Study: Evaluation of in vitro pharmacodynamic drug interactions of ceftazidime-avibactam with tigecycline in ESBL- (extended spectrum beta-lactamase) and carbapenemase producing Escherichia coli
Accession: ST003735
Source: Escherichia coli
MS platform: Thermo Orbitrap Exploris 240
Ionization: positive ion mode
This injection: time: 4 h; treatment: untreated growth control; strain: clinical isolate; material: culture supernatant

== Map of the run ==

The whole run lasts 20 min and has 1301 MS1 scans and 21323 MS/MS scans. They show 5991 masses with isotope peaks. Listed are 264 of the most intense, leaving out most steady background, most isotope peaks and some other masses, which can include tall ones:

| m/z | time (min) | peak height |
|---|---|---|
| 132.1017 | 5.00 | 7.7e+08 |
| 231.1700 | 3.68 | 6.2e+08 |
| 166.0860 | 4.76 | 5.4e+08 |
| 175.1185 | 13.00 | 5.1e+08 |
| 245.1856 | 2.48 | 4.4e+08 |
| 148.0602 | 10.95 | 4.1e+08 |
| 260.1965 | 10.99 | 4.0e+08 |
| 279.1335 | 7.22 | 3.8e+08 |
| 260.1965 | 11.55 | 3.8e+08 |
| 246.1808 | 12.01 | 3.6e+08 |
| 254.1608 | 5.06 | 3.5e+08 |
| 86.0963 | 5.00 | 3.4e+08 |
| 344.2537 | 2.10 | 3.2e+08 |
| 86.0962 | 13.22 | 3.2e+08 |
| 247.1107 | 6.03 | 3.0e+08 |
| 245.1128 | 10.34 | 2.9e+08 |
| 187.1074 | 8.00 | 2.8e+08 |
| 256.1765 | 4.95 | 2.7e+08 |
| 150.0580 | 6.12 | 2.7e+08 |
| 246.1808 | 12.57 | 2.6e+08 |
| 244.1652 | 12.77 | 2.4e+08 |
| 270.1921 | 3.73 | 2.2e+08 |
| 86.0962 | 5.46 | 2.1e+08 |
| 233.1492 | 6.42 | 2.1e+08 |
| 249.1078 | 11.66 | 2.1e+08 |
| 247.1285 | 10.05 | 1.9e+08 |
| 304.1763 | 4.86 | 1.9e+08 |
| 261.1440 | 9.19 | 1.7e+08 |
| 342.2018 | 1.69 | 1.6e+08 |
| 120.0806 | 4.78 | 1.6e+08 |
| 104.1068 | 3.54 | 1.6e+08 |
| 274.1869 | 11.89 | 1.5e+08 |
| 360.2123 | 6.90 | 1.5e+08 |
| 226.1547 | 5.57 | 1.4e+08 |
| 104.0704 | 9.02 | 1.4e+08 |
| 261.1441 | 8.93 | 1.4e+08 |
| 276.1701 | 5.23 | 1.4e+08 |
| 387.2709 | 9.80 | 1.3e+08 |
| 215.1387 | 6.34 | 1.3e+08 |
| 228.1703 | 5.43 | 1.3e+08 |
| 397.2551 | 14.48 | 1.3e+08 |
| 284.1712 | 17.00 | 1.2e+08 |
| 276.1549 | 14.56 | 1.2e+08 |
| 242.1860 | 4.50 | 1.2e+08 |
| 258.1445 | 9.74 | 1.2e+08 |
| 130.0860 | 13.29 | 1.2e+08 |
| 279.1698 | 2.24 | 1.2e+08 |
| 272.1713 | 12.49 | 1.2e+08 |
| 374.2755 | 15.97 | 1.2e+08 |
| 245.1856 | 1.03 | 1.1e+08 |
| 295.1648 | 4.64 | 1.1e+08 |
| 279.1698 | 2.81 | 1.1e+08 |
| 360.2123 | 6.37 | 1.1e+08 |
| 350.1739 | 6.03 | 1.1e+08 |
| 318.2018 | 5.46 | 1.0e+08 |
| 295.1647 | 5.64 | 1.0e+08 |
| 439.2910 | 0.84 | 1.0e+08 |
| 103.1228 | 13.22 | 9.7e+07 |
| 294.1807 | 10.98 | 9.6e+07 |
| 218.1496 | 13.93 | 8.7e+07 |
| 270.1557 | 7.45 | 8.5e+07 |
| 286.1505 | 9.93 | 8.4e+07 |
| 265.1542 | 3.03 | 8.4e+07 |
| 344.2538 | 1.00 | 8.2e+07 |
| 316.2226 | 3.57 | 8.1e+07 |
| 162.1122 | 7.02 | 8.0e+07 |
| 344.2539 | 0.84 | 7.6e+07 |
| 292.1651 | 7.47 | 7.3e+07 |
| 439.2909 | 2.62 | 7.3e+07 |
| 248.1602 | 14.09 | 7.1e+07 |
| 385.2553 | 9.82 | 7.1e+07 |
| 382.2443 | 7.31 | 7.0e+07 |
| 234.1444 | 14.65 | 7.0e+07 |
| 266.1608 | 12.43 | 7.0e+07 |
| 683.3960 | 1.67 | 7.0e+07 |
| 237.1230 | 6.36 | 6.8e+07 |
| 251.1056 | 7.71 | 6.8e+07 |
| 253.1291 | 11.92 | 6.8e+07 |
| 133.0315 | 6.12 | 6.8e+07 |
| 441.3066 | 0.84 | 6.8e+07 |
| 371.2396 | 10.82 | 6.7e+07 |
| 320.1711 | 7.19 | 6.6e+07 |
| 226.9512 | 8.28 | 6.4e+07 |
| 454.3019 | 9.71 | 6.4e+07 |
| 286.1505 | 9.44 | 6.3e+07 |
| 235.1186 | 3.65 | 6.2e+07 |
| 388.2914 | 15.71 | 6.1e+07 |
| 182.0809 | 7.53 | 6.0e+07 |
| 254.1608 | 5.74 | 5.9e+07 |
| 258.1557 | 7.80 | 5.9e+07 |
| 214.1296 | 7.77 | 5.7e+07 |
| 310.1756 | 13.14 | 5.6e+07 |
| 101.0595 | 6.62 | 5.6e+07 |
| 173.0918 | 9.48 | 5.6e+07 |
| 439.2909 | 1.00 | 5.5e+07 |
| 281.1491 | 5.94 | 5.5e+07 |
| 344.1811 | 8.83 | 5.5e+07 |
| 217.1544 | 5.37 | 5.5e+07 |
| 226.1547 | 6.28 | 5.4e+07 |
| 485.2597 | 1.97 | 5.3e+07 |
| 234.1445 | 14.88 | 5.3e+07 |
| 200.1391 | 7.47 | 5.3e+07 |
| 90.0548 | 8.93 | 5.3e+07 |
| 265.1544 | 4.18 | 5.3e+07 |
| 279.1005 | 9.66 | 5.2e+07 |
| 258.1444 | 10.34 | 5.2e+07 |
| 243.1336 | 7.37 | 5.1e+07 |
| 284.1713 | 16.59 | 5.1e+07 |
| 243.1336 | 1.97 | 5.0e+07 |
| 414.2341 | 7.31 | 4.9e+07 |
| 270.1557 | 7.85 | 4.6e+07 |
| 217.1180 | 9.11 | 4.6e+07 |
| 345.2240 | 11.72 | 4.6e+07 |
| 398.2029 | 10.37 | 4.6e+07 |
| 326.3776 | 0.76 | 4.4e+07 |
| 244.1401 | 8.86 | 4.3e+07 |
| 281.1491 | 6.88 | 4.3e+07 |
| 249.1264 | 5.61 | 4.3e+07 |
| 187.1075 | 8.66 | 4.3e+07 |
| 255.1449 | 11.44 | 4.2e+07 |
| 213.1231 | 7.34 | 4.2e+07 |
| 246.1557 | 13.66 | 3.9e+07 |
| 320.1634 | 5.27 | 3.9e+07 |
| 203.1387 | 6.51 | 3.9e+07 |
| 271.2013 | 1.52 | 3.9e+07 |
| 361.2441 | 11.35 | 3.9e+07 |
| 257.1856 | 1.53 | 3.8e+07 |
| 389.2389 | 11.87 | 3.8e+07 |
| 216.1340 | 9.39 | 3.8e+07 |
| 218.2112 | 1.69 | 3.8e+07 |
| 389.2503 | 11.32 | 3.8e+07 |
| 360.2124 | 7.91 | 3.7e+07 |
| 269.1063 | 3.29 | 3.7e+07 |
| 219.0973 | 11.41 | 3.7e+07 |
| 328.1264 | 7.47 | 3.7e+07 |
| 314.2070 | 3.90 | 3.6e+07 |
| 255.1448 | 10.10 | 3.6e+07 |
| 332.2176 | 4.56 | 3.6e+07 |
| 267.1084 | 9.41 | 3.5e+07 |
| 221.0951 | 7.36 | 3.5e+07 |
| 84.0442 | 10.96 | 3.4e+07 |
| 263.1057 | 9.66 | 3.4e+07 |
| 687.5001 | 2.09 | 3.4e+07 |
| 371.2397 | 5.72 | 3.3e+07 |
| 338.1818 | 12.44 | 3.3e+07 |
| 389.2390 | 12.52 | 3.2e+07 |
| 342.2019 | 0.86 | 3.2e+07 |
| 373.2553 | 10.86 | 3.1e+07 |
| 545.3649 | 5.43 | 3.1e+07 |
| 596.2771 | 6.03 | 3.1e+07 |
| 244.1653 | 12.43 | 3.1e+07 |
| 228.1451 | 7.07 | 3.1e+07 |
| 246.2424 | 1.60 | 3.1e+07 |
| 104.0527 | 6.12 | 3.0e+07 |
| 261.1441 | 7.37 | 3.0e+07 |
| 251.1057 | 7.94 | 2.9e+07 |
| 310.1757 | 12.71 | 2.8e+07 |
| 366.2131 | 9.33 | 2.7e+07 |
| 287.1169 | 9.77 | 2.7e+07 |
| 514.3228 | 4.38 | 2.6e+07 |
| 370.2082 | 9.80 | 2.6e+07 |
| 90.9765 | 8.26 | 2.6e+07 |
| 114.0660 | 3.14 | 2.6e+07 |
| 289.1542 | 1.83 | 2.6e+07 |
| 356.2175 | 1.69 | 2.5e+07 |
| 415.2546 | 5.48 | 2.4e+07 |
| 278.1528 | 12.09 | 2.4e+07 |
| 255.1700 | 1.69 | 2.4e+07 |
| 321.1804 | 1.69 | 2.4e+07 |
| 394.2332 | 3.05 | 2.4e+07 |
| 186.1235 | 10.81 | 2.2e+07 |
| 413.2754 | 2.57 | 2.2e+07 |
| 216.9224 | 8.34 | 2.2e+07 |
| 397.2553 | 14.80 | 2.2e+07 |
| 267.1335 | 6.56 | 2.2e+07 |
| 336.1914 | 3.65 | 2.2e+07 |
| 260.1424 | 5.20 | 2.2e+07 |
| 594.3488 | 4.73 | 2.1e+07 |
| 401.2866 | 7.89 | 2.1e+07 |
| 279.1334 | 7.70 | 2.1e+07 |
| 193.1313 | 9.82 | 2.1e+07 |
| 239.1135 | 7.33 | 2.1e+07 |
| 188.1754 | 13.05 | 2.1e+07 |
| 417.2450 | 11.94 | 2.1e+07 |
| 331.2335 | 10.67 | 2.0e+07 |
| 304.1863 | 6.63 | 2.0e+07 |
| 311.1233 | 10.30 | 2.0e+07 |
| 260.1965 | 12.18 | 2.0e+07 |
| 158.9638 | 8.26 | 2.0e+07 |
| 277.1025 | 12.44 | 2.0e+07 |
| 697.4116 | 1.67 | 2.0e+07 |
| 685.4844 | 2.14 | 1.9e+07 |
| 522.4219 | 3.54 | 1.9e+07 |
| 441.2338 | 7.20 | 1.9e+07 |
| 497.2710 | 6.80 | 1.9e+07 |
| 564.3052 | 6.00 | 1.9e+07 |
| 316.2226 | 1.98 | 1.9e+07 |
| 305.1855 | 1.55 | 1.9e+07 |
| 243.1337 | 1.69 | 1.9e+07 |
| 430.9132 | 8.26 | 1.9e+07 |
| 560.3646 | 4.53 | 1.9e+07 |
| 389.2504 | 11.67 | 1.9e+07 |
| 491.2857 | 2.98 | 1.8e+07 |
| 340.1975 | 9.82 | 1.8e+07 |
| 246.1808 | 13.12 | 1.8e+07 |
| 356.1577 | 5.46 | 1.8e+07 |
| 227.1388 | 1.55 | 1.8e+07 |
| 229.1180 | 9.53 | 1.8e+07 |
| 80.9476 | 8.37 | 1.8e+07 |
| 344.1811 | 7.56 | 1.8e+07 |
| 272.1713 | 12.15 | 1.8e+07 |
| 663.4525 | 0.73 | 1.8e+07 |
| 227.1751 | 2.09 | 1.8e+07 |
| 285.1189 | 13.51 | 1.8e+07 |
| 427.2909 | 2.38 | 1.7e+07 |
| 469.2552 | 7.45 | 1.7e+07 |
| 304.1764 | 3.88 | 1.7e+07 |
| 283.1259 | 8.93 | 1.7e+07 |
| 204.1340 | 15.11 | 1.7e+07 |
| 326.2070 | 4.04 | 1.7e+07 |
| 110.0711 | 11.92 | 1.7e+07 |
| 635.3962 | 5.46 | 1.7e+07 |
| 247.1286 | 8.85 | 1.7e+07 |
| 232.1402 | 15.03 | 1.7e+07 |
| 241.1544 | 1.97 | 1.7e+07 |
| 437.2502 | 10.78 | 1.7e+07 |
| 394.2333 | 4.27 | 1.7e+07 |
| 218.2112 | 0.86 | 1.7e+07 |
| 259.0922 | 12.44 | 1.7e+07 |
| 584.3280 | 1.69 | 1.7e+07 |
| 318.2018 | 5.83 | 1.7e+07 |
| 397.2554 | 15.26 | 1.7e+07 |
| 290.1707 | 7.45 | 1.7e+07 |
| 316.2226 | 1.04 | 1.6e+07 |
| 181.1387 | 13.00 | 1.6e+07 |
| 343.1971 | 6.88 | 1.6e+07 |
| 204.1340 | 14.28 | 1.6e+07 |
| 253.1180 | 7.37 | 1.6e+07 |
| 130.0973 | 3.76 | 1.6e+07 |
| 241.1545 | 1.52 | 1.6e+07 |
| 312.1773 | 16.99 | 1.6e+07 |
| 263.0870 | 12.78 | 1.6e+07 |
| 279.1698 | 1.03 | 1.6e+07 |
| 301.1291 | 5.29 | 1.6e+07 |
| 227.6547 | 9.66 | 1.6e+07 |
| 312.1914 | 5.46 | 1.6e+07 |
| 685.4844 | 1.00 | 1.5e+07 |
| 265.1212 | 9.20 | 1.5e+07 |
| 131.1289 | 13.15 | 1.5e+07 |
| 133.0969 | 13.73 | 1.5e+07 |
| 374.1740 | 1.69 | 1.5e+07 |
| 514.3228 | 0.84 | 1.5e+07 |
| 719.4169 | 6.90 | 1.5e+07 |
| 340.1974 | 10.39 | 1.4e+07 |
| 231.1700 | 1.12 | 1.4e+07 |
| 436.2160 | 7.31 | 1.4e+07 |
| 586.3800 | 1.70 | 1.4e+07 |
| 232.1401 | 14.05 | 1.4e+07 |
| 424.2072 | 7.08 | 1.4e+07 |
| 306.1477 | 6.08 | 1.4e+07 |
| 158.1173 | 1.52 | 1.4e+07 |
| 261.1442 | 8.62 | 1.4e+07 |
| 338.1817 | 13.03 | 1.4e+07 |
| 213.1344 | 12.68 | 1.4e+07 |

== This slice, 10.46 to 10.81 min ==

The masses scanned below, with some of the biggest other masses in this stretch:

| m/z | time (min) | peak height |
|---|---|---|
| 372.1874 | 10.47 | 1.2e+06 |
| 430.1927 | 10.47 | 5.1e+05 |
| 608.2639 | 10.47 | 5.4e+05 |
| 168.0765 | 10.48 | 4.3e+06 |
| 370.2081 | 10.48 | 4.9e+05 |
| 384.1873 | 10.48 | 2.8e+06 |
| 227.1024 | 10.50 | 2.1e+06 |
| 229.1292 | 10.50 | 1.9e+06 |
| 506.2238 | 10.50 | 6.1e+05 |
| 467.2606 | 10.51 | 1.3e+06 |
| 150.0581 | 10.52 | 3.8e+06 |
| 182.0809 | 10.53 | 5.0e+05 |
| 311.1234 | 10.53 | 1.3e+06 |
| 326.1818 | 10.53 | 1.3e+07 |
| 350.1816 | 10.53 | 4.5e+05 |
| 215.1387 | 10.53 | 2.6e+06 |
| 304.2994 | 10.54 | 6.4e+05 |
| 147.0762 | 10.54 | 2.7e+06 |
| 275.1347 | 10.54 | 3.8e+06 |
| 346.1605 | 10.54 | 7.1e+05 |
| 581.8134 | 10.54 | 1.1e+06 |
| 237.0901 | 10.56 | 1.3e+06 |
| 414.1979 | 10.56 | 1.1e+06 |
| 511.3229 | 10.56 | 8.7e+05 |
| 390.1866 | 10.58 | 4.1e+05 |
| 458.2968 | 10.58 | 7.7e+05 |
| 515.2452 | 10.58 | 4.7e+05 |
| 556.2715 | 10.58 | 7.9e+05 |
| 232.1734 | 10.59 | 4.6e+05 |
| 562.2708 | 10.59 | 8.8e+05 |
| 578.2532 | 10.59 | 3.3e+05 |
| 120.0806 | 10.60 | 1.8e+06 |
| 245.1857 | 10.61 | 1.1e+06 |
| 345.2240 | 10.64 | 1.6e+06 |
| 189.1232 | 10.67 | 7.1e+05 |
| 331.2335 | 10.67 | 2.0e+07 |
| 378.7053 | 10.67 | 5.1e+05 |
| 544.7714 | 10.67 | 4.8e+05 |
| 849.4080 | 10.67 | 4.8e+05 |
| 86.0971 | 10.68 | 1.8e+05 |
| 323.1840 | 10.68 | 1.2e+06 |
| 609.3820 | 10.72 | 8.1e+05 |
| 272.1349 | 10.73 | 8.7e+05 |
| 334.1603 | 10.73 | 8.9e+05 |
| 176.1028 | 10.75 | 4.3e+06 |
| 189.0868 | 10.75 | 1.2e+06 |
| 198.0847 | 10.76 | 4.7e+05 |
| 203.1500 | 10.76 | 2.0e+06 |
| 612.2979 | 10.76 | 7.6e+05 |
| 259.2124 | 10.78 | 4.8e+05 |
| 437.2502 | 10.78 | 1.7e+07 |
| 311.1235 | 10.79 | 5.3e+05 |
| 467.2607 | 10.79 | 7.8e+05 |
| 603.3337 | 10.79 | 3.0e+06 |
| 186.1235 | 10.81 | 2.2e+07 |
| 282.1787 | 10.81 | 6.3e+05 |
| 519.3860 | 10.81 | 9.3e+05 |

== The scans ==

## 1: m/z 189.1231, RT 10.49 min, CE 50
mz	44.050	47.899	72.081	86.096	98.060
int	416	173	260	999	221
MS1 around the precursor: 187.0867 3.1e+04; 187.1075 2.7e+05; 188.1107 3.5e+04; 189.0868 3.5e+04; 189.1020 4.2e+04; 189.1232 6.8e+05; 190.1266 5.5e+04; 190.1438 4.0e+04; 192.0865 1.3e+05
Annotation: The ion is C8H17N2O3+. (p = 0.99). Likely class: Carboxylic acids and derivatives. Possibly formed in the source.
Peak assignments:
44.050 C2H6N+ (C6H11NO3 lost)
72.081 C4H10N+ (C4H7NO3 lost)
86.096 C5H12N+ (C3H5NO3 lost)
98.060 C5H8NO+ (C3H9NO2 lost)

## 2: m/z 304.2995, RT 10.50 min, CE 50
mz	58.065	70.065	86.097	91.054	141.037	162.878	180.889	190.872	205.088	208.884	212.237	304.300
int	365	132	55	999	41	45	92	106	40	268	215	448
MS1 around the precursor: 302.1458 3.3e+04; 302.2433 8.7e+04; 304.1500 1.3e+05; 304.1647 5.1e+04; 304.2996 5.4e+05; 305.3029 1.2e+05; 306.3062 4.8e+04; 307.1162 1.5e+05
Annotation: [M]+ of C21H38N: Benzododecinium, CCCCCCCCCCCC[N+](C)(C)Cc1ccccc1, or an isomer much like it. (p = 0.94). Likely class: Benzene and substituted derivatives.
Peak assignments:
58.065 C3H8N+
70.065 C4H8N+
86.097 C5H12N+
91.054 C7H7+
212.237 C14H30N+ (C7H8 lost)
304.300 C21H38N+ (precursor)

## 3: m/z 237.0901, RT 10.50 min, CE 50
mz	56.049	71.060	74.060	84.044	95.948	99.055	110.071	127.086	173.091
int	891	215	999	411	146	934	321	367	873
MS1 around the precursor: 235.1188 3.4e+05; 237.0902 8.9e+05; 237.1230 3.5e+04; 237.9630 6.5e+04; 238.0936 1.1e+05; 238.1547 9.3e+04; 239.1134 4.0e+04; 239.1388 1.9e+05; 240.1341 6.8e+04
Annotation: C8H17N2O4S+; most likely C8H16N2O4S as [M+H]+. No structure assigned. (p = 0.93). Likely class: Carboxylic acids and derivatives.
Peak assignments:
56.049 C3H6N+ (C5H11NO4S lost)
71.060 C3H7N2+ (C5H10O4S lost)
74.060 C3H8NO+ (C5H9NO3S lost)
84.044 C4H6NO+ (C4H11NO3S lost)
99.055 C4H7N2O+ (C4H10O3S lost)
127.086 C6H11N2O+ (C2H6O3S lost)
173.091 C7H13N2O3+ (CH4OS lost)
Ranked candidates for C8H16N2O4S [M+H]+:
2-(2-aminopropanoylamino)-4-methylsulfinylbutanoic acid, CC(N)C(=O)NC(CCS(C)=O)C(=O)O (0.17)
CC(NC(=O)C(N)CCS(C)=O)C(=O)O (in silico) (0.05)
not listed (0.78)

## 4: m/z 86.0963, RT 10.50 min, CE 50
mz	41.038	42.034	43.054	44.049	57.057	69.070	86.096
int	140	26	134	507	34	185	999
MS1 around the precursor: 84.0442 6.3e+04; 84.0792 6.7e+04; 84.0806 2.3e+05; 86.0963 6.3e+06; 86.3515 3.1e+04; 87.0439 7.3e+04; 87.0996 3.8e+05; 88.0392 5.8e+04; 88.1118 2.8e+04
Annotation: The ion is C5H12N+. (p = 1.00).
Peak assignments:
41.038 C3H5+ (C2H7N lost)
42.034 C2H4N+ (C3H8 lost)
43.054 C3H7+ (C2H5N lost)
44.049 C2H6N+ (C3H6 lost)
69.070 C5H9+ (NH3 lost)
86.096 C5H12N+ (precursor)

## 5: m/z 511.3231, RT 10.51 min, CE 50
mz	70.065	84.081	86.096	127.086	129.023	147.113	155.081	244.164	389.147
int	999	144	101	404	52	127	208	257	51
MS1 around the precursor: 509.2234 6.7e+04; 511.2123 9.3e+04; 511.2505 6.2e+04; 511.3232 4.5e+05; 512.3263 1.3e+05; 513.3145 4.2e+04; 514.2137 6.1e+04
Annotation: C24H43N6O6+; most likely C24H42N6O6 as [M+H]+. No structure assigned. (p = 0.99). Likely class: Polypeptides.
Peak assignments:
70.065 C4H8N+
84.081 C5H10N+
86.096 C5H12N+
127.086 C6H11N2O+
147.113 C6H15N2O2+
155.081 C7H11N2O2+
Ranked candidates for C24H42N6O6 [M+H]+:
CC(C)CC(NC(=O)C1CCCN1C(=O)CN)C(=O)N1CCCC1C(=O)NC(CCCCN)C(=O)O (in silico) (0.13)
CCC(C)C(NC(=O)C1CCCN1C(=O)CN)C(=O)N1CCCC1C(=O)NC(CCCCN)C(=O)O (in silico) (0.05)
not listed (0.82)

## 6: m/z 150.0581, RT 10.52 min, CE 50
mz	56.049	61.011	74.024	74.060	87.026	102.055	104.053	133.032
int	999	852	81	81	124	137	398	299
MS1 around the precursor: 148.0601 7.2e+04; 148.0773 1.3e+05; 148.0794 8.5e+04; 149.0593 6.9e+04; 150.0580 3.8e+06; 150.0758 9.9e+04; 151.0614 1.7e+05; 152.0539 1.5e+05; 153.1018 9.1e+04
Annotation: Neutral formula C5H11NO2S ([M+H]+); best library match Methionine, SMILES CSCCC(N)C(=O)O. Isomers are not excluded. Compound class: Organic acids and derivatives > Carboxylic acids and derivatives.
Peak assignments:
56.049 C3H6N+ (C2H6O2S lost)
61.011 C2H5S+ (C3H7NO2 lost)
74.024 C2H4NO2+ (C3H8S lost)
74.060 C3H8NO+ (C2H4OS lost)
87.026 C4H7S+ (CH5NO2 lost)
102.055 C4H8NO2+ (CH4S lost)
104.053 C4H10NS+ (CH2O2 lost)
133.032 C5H9O2S+ (NH3 lost)

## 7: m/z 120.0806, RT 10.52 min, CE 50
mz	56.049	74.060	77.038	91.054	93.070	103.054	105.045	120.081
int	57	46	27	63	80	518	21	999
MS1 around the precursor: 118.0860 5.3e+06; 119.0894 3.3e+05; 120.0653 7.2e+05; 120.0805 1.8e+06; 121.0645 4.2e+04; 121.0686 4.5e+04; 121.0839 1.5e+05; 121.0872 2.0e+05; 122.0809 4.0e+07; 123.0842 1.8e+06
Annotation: The ion is C8H10N+. Possibly formed in the source. (p = 1.00).
Peak assignments:
56.049 C3H6N+ (C5H4 lost)
77.038 C6H5+ (C2H5N lost)
91.054 C7H7+ (CH3N lost)
93.070 C7H9+ (HCN lost)
103.054 C8H7+ (NH3 lost)
120.081 C8H10N+ (precursor)

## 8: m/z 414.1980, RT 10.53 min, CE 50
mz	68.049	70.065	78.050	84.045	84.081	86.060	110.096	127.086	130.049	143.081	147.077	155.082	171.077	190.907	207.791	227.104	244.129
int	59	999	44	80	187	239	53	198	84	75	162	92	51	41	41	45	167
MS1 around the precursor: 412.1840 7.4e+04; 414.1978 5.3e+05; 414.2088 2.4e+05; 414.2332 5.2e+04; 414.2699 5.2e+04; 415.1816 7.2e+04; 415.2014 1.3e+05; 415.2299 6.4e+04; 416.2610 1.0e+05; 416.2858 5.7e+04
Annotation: C17H28N5O7+; most likely C17H27N5O7 as [M+H]+. No structure assigned. (p = 1.00). Likely class: Polypeptides.
Peak assignments:
68.049 C4H6N+
70.065 C4H8N+
84.045 C4H6NO+
84.081 C5H10N+
86.060 C4H8NO+
110.096 C7H12N+
127.086 C6H11N2O+
130.049 C5H8NO3+
143.081 C6H11N2O2+
147.077 C5H11N2O3+
155.082 C7H11N2O2+
171.077 C7H11N2O3+
244.129 C10H18N3O4+ (C7H10N2O3 lost)

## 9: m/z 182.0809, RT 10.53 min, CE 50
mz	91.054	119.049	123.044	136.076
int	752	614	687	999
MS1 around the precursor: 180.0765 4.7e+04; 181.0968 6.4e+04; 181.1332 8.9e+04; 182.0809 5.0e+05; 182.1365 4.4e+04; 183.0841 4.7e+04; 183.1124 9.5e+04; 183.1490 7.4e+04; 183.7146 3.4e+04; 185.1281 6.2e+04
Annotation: The ion is C9H12NO3+. (p = 1.00). Likely class: Carboxylic acids and derivatives. Possibly formed in the source.
Peak assignments:
91.054 C7H7+ (C2H5NO3 lost)
119.049 C8H7O+ (CH5NO2 lost)
123.044 C7H7O2+ (C2H5NO lost)
136.076 C8H10NO+ (CH2O2 lost)

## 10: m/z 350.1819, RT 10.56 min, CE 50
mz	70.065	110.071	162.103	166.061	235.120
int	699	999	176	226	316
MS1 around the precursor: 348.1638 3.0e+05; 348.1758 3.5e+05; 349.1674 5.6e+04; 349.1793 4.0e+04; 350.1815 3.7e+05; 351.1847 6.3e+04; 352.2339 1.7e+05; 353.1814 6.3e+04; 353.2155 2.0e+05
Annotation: C16H24N5O4+; most likely C16H23N5O4 as [M+H]+. No structure assigned. (p = 1.00). Likely class: Polypeptides.
Peak assignments:
70.065 C4H8N+
110.071 C5H8N3+
162.103 C9H12N3+ (C7H12N2O4 lost)
166.061 C7H8N3O2+ (C9H16N2O2 lost)
235.120 C13H17NO3+•
Ranked candidates for C16H23N5O4 [M+H]+:
O=C(NC(Cc1cnc[nH]1)C(=O)N1CCCC1C(=O)O)C1CCCN1 (0.46)
NC(Cc1cnc[nH]1)C(=O)N1CCCC1C(=O)N1CCCC1C(=O)O (0.22)
not listed (0.32)

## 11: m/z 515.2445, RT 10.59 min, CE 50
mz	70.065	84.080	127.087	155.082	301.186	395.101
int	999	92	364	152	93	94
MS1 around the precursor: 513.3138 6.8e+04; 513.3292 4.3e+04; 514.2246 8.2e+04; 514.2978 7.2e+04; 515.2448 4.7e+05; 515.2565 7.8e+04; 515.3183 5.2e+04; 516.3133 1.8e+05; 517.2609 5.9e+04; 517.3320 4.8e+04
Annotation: Small ions: 155.082 C7H11N2O2+, 127.087 C6H11N2O+, 84.080 C5H10N+, 70.065 C4H8N+.

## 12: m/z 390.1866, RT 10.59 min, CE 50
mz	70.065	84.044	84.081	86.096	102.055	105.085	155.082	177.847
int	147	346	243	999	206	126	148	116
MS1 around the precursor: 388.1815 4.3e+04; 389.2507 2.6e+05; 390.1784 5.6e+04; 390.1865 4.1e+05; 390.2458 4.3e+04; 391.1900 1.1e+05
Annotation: C16H28N3O8+; most likely C16H27N3O8 as [M+H]+. No structure assigned. (p = 0.97).
Peak assignments:
70.065 C4H8N+
84.044 C4H6NO+
84.081 C5H10N+
86.096 C5H12N+
102.055 C4H8NO2+
155.082 C7H11N2O2+
Ranked candidates for C16H27N3O8 [M+H]+:
Leu-Glu-Glu, CC(C)CC(N)C(=O)NC(CCC(=O)O)C(=O)NC(CCC(=O)O)C(=O)O (0.17)
Ile-Glu-Glu, CCC(C)C(N)C(=O)NC(CCC(=O)O)C(=O)NC(CCC(=O)O)C(=O)O (0.08)
not listed (0.75)

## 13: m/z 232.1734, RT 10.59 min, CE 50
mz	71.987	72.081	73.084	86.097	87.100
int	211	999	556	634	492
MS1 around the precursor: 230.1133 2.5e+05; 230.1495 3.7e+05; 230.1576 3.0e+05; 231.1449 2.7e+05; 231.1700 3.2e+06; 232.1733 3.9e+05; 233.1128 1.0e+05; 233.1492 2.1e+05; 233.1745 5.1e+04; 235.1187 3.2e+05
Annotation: Tentatively ValylIsoleucine, CCC(C)C(NC(=O)C(N)C(C)C)C(=O)O or a related isomer (C11H22N2O3, [M+H]+). (p = 0.51) Likely class: Carboxylic acids and derivatives. What was isolated is the M+1 isotope of that ion.

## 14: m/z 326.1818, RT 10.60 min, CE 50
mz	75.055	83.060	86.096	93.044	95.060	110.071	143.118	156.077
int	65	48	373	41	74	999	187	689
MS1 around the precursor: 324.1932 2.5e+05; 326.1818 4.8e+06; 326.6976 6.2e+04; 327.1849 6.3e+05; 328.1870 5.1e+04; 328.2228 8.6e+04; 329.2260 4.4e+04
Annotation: Tentatively CCC(C)C(NC(=O)CN)C(=O)NC(Cc1cnc[nH]1)C(=O)O or a related isomer (C14H23N5O4, [M+H]+). (p = 0.52). Likely class: Polypeptides.
Peak assignments:
75.055 C2H7N2O+
83.060 C4H7N2+
86.096 C5H12N+
93.044 C5H5N2+
95.060 C5H7N2+
110.071 C5H8N3+
143.118 C7H15N2O+ (C7H9N3O3 lost)
156.077 C6H10N3O2+ (C8H14N2O2 lost)
Ranked candidates for C14H23N5O4 [M+H]+:
CCC(C)C(NC(=O)CN)C(=O)NC(Cc1cnc[nH]1)C(=O)O (0.38)
CC(C)CC(NC(=O)CN)C(=O)NC(Cc1cnc[nH]1)C(=O)O (0.05)
not listed (0.57)

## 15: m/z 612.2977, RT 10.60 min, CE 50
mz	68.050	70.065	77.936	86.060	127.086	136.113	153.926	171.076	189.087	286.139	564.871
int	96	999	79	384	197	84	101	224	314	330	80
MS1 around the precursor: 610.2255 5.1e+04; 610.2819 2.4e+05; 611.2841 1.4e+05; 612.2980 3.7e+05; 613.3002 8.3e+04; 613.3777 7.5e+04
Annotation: Ion formula probably C26H42N7O10+. (p = 0.78).
Peak assignments:
68.050 C4H6N+
70.065 C4H8N+
86.060 C4H8NO+
127.086 C6H11N2O+
136.113 C9H14N+
171.076 C7H11N2O3+
286.139 C12H20N3O5+

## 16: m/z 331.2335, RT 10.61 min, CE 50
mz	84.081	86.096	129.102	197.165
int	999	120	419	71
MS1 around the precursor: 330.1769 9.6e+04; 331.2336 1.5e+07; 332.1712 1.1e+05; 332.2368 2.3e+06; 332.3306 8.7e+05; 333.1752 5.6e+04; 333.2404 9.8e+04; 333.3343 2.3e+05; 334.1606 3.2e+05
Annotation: Tentatively Lys-Ala-Leu, CC(C)CC(NC(=O)C(C)NC(=O)C(N)CCCCN)C(=O)O or a related isomer (C15H30N4O4, [M+H]+). (p = 0.52). Likely class: Polypeptides.
Peak assignments:
84.081 C5H10N+
86.096 C5H12N+
129.102 C6H13N2O+
197.165 C11H21N2O+ (C4H10N2O3 lost)

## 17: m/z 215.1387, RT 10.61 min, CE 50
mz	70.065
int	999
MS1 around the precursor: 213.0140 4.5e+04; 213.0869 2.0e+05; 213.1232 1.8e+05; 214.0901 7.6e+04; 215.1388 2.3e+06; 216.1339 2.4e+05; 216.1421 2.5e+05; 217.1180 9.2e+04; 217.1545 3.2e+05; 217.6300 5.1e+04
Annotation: Likely H-Pro-Val-OH, CC(C)C(NC(=O)C1CCCN1)C(=O)O or a close isomer (C10H18N2O3, [M+H]+). (p = 0.78). Likely class: Carboxylic acids and derivatives.
Peak assignments:
70.065 C4H8N+ (C6H11NO3 lost)

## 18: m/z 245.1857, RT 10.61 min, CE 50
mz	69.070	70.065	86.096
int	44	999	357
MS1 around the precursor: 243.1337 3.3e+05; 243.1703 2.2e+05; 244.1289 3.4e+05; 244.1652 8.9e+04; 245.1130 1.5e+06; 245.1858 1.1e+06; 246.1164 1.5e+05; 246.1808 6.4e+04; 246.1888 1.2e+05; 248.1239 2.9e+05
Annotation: C12H25N2O3+; most likely C12H24N2O3 as [M+H]+. No structure assigned. (p = 0.88) Likely class: Carboxylic acids and derivatives. This scan alone may not settle the call. The spectrum may be mixed.
Peak assignments:
69.070 C5H9+ (C7H16N2O3 lost)
70.065 C4H8N+ (C8H17NO3 lost)
86.096 C5H12N+ (C7H13NO3 lost)

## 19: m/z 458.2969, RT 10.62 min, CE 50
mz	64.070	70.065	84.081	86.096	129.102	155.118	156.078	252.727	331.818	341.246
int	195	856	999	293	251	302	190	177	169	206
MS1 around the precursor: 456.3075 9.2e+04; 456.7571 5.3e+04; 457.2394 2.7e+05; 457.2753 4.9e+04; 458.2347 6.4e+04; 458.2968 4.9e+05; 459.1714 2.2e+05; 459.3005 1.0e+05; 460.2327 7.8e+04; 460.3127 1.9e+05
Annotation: C21H40N5O6+; most likely C21H39N5O6 as [M+H]+. No structure assigned. (p = 0.78).
Peak assignments:
70.065 C4H8N+
84.081 C5H10N+
86.096 C5H12N+
129.102 C6H13N2O+
155.118 C8H15N2O+

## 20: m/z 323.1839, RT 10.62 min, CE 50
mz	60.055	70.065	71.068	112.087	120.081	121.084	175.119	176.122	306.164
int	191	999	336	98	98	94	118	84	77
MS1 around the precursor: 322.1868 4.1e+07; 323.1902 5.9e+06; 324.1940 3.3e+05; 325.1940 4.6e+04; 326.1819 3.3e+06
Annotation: Small ions: 120.081 C8H10N+, 112.087 C5H10N3+, 70.065 C4H8N+. The spectrum may be mixed.

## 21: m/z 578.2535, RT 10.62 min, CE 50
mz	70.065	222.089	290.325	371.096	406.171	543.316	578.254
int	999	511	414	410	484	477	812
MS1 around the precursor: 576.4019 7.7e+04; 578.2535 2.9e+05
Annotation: C23H37N7NaO9+; most likely C23H37N7O9 as [M+Na]+. No structure assigned. (p = 0.92). Likely class: Polypeptides. This ion alone may not settle the call.
Peak assignments:
70.065 C4H8N+
222.089 C13H13NNaO+
371.096 C15H16N4NaO6+
406.171 C18H24N5O6+ (C5H13N2NaO3 lost)
578.254 C23H37N7NaO9+ (precursor)

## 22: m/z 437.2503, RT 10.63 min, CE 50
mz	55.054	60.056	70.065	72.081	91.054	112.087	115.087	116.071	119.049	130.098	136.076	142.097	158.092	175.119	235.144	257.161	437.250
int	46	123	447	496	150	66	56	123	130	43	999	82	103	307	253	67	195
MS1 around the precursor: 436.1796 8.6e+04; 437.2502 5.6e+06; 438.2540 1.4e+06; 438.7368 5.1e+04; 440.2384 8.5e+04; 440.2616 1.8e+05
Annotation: Tentatively Tyr-Val-Arg, CC(C)C(NC(=O)C(N)Cc1ccc(O)cc1)C(=O)NC(CCCN=C(N)N)C(=O)O or a related isomer (C20H32N6O5, [M+H]+). (p = 0.52). Likely class: Polypeptides.
Peak assignments:
55.054 C4H7+
70.065 C4H8N+
72.081 C4H10N+
91.054 C7H7+
112.087 C5H10N3+
115.087 C5H11N2O+
116.071 C5H10NO2+
119.049 C8H7O+
130.098 C5H12N3O+
136.076 C8H10NO+
142.097 C6H12N3O+
158.092 C6H12N3O2+
175.119 C6H15N4O2+
235.144 C13H19N2O2+
257.161 C11H21N4O3+ (C9H12N2O2 lost)
437.250 C20H33N6O5+ (precursor)
Ranked candidates for C20H32N6O5 [M+H]+:
Tyr-Val-Arg, CC(C)C(NC(=O)C(N)Cc1ccc(O)cc1)C(=O)NC(CCCN=C(N)N)C(=O)O (0.24)
not listed (0.76)

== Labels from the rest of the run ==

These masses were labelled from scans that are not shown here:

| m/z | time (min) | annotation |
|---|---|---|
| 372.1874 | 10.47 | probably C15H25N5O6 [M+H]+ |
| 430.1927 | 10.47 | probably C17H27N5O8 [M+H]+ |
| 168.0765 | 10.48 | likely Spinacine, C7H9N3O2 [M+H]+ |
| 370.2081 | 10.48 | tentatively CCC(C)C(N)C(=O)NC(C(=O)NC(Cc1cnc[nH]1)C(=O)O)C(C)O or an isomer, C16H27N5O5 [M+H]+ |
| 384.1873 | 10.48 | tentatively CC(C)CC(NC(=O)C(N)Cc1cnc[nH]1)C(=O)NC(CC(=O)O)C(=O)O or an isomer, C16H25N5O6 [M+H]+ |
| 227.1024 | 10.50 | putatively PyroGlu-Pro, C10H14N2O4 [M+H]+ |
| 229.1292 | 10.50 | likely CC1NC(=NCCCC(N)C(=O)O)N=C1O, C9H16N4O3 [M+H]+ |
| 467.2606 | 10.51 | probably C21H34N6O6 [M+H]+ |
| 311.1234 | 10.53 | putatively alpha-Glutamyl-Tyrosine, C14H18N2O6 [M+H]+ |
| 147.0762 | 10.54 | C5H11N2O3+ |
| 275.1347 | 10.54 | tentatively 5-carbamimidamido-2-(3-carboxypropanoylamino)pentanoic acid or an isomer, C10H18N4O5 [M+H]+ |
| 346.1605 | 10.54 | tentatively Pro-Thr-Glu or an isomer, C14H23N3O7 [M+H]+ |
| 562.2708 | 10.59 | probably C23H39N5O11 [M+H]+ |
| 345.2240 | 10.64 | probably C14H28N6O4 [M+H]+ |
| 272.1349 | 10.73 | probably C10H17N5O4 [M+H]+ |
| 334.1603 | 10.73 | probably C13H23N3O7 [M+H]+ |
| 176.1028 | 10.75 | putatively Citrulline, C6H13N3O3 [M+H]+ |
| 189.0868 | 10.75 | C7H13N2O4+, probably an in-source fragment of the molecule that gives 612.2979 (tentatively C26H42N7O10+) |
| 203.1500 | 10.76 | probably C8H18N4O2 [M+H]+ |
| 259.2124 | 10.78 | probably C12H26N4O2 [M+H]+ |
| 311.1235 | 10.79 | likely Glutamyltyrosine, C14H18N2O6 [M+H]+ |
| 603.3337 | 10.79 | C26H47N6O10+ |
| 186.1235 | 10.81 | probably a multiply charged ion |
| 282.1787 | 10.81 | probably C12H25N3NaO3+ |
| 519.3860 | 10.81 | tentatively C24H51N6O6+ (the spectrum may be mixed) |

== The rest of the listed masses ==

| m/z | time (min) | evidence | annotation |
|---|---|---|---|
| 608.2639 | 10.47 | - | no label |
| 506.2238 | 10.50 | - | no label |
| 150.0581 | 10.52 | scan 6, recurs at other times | putatively Methionine, C5H11NO2S [M+H]+ (perhaps background, or a peak's tail) |
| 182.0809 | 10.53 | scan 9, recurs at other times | C9H12NO3+ (perhaps background, or a peak's tail) |
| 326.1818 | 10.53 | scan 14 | tentatively CCC(C)C(NC(=O)CN)C(=O)NC(Cc1cnc[nH]1)C(=O)O or an isomer, C14H23N5O4 [M+H]+ |
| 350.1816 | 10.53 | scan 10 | probably C16H23N5O4 [M+H]+ |
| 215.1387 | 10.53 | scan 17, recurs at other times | likely H-Pro-Val-OH or an isomer, C10H18N2O3 [M+H]+ (perhaps background, or a peak's tail) |
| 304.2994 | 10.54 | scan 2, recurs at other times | Benzododecinium or an isomer, C21H38N [M]+, usually a lab contaminant (perhaps background, or a peak's tail) |
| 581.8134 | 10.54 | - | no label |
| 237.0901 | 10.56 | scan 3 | probably C8H16N2O4S [M+H]+ |
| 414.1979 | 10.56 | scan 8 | probably C17H27N5O7 [M+H]+ |
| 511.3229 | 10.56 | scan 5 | probably C24H42N6O6 [M+H]+ |
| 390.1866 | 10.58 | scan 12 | probably C16H27N3O8 [M+H]+ |
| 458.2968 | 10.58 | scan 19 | probably C21H39N5O6 [M+H]+ |
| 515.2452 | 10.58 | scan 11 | no label |
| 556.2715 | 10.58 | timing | probably [M+H]+ of the molecule that gives 578.2532 (C23H37N7O9) |
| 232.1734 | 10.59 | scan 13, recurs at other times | perhaps an isotope peak of C11H23N2O3+ (perhaps background, or a peak's tail) |
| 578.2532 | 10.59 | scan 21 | probably C23H37N7O9 [M+Na]+ |
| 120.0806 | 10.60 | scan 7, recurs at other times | C8H10N+ (perhaps background, or a peak's tail) |
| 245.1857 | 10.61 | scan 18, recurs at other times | probably C12H24N2O3 [M+H]+ (the spectrum may be mixed) (perhaps background, or a peak's tail) |
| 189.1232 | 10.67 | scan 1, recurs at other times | C8H17N2O3+ (perhaps background, or a peak's tail) |
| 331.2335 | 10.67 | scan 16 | tentatively Lys-Ala-Leu or an isomer, C15H30N4O4 [M+H]+ |
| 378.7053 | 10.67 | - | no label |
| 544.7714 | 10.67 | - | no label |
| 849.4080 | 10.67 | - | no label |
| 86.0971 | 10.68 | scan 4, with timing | C5H12N+, probably an in-source fragment of the molecule that gives 331.2335 (tentatively Lys-Ala-Leu or an isomer) |
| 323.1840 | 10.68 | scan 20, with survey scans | probably an isotope peak of 322.1868 |
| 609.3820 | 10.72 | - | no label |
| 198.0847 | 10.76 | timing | probably [M+Na]+ of the molecule that gives 176.1028 (putatively Citrulline) |
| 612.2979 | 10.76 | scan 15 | tentatively C26H42N7O10+ |
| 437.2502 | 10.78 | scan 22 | tentatively Tyr-Val-Arg or an isomer, C20H32N6O5 [M+H]+ |
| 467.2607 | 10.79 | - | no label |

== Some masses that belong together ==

- At 10.59 min, 2 masses probably come from one molecule, C23H37N7O9: 578.2532 [M+Na]+ and 556.2715 [M+H]+.
- At 10.67 min, 2 masses probably come from one molecule, tentatively Lys-Ala-Leu or an isomer (C15H30N4O4): 331.2335 [M+H]+ and 86.0971 fragment.
- At 10.75 min, 2 masses probably come from one molecule, putatively Citrulline (C6H13N3O3): 176.1028 [M+H]+ and 198.0847 [M+Na]+.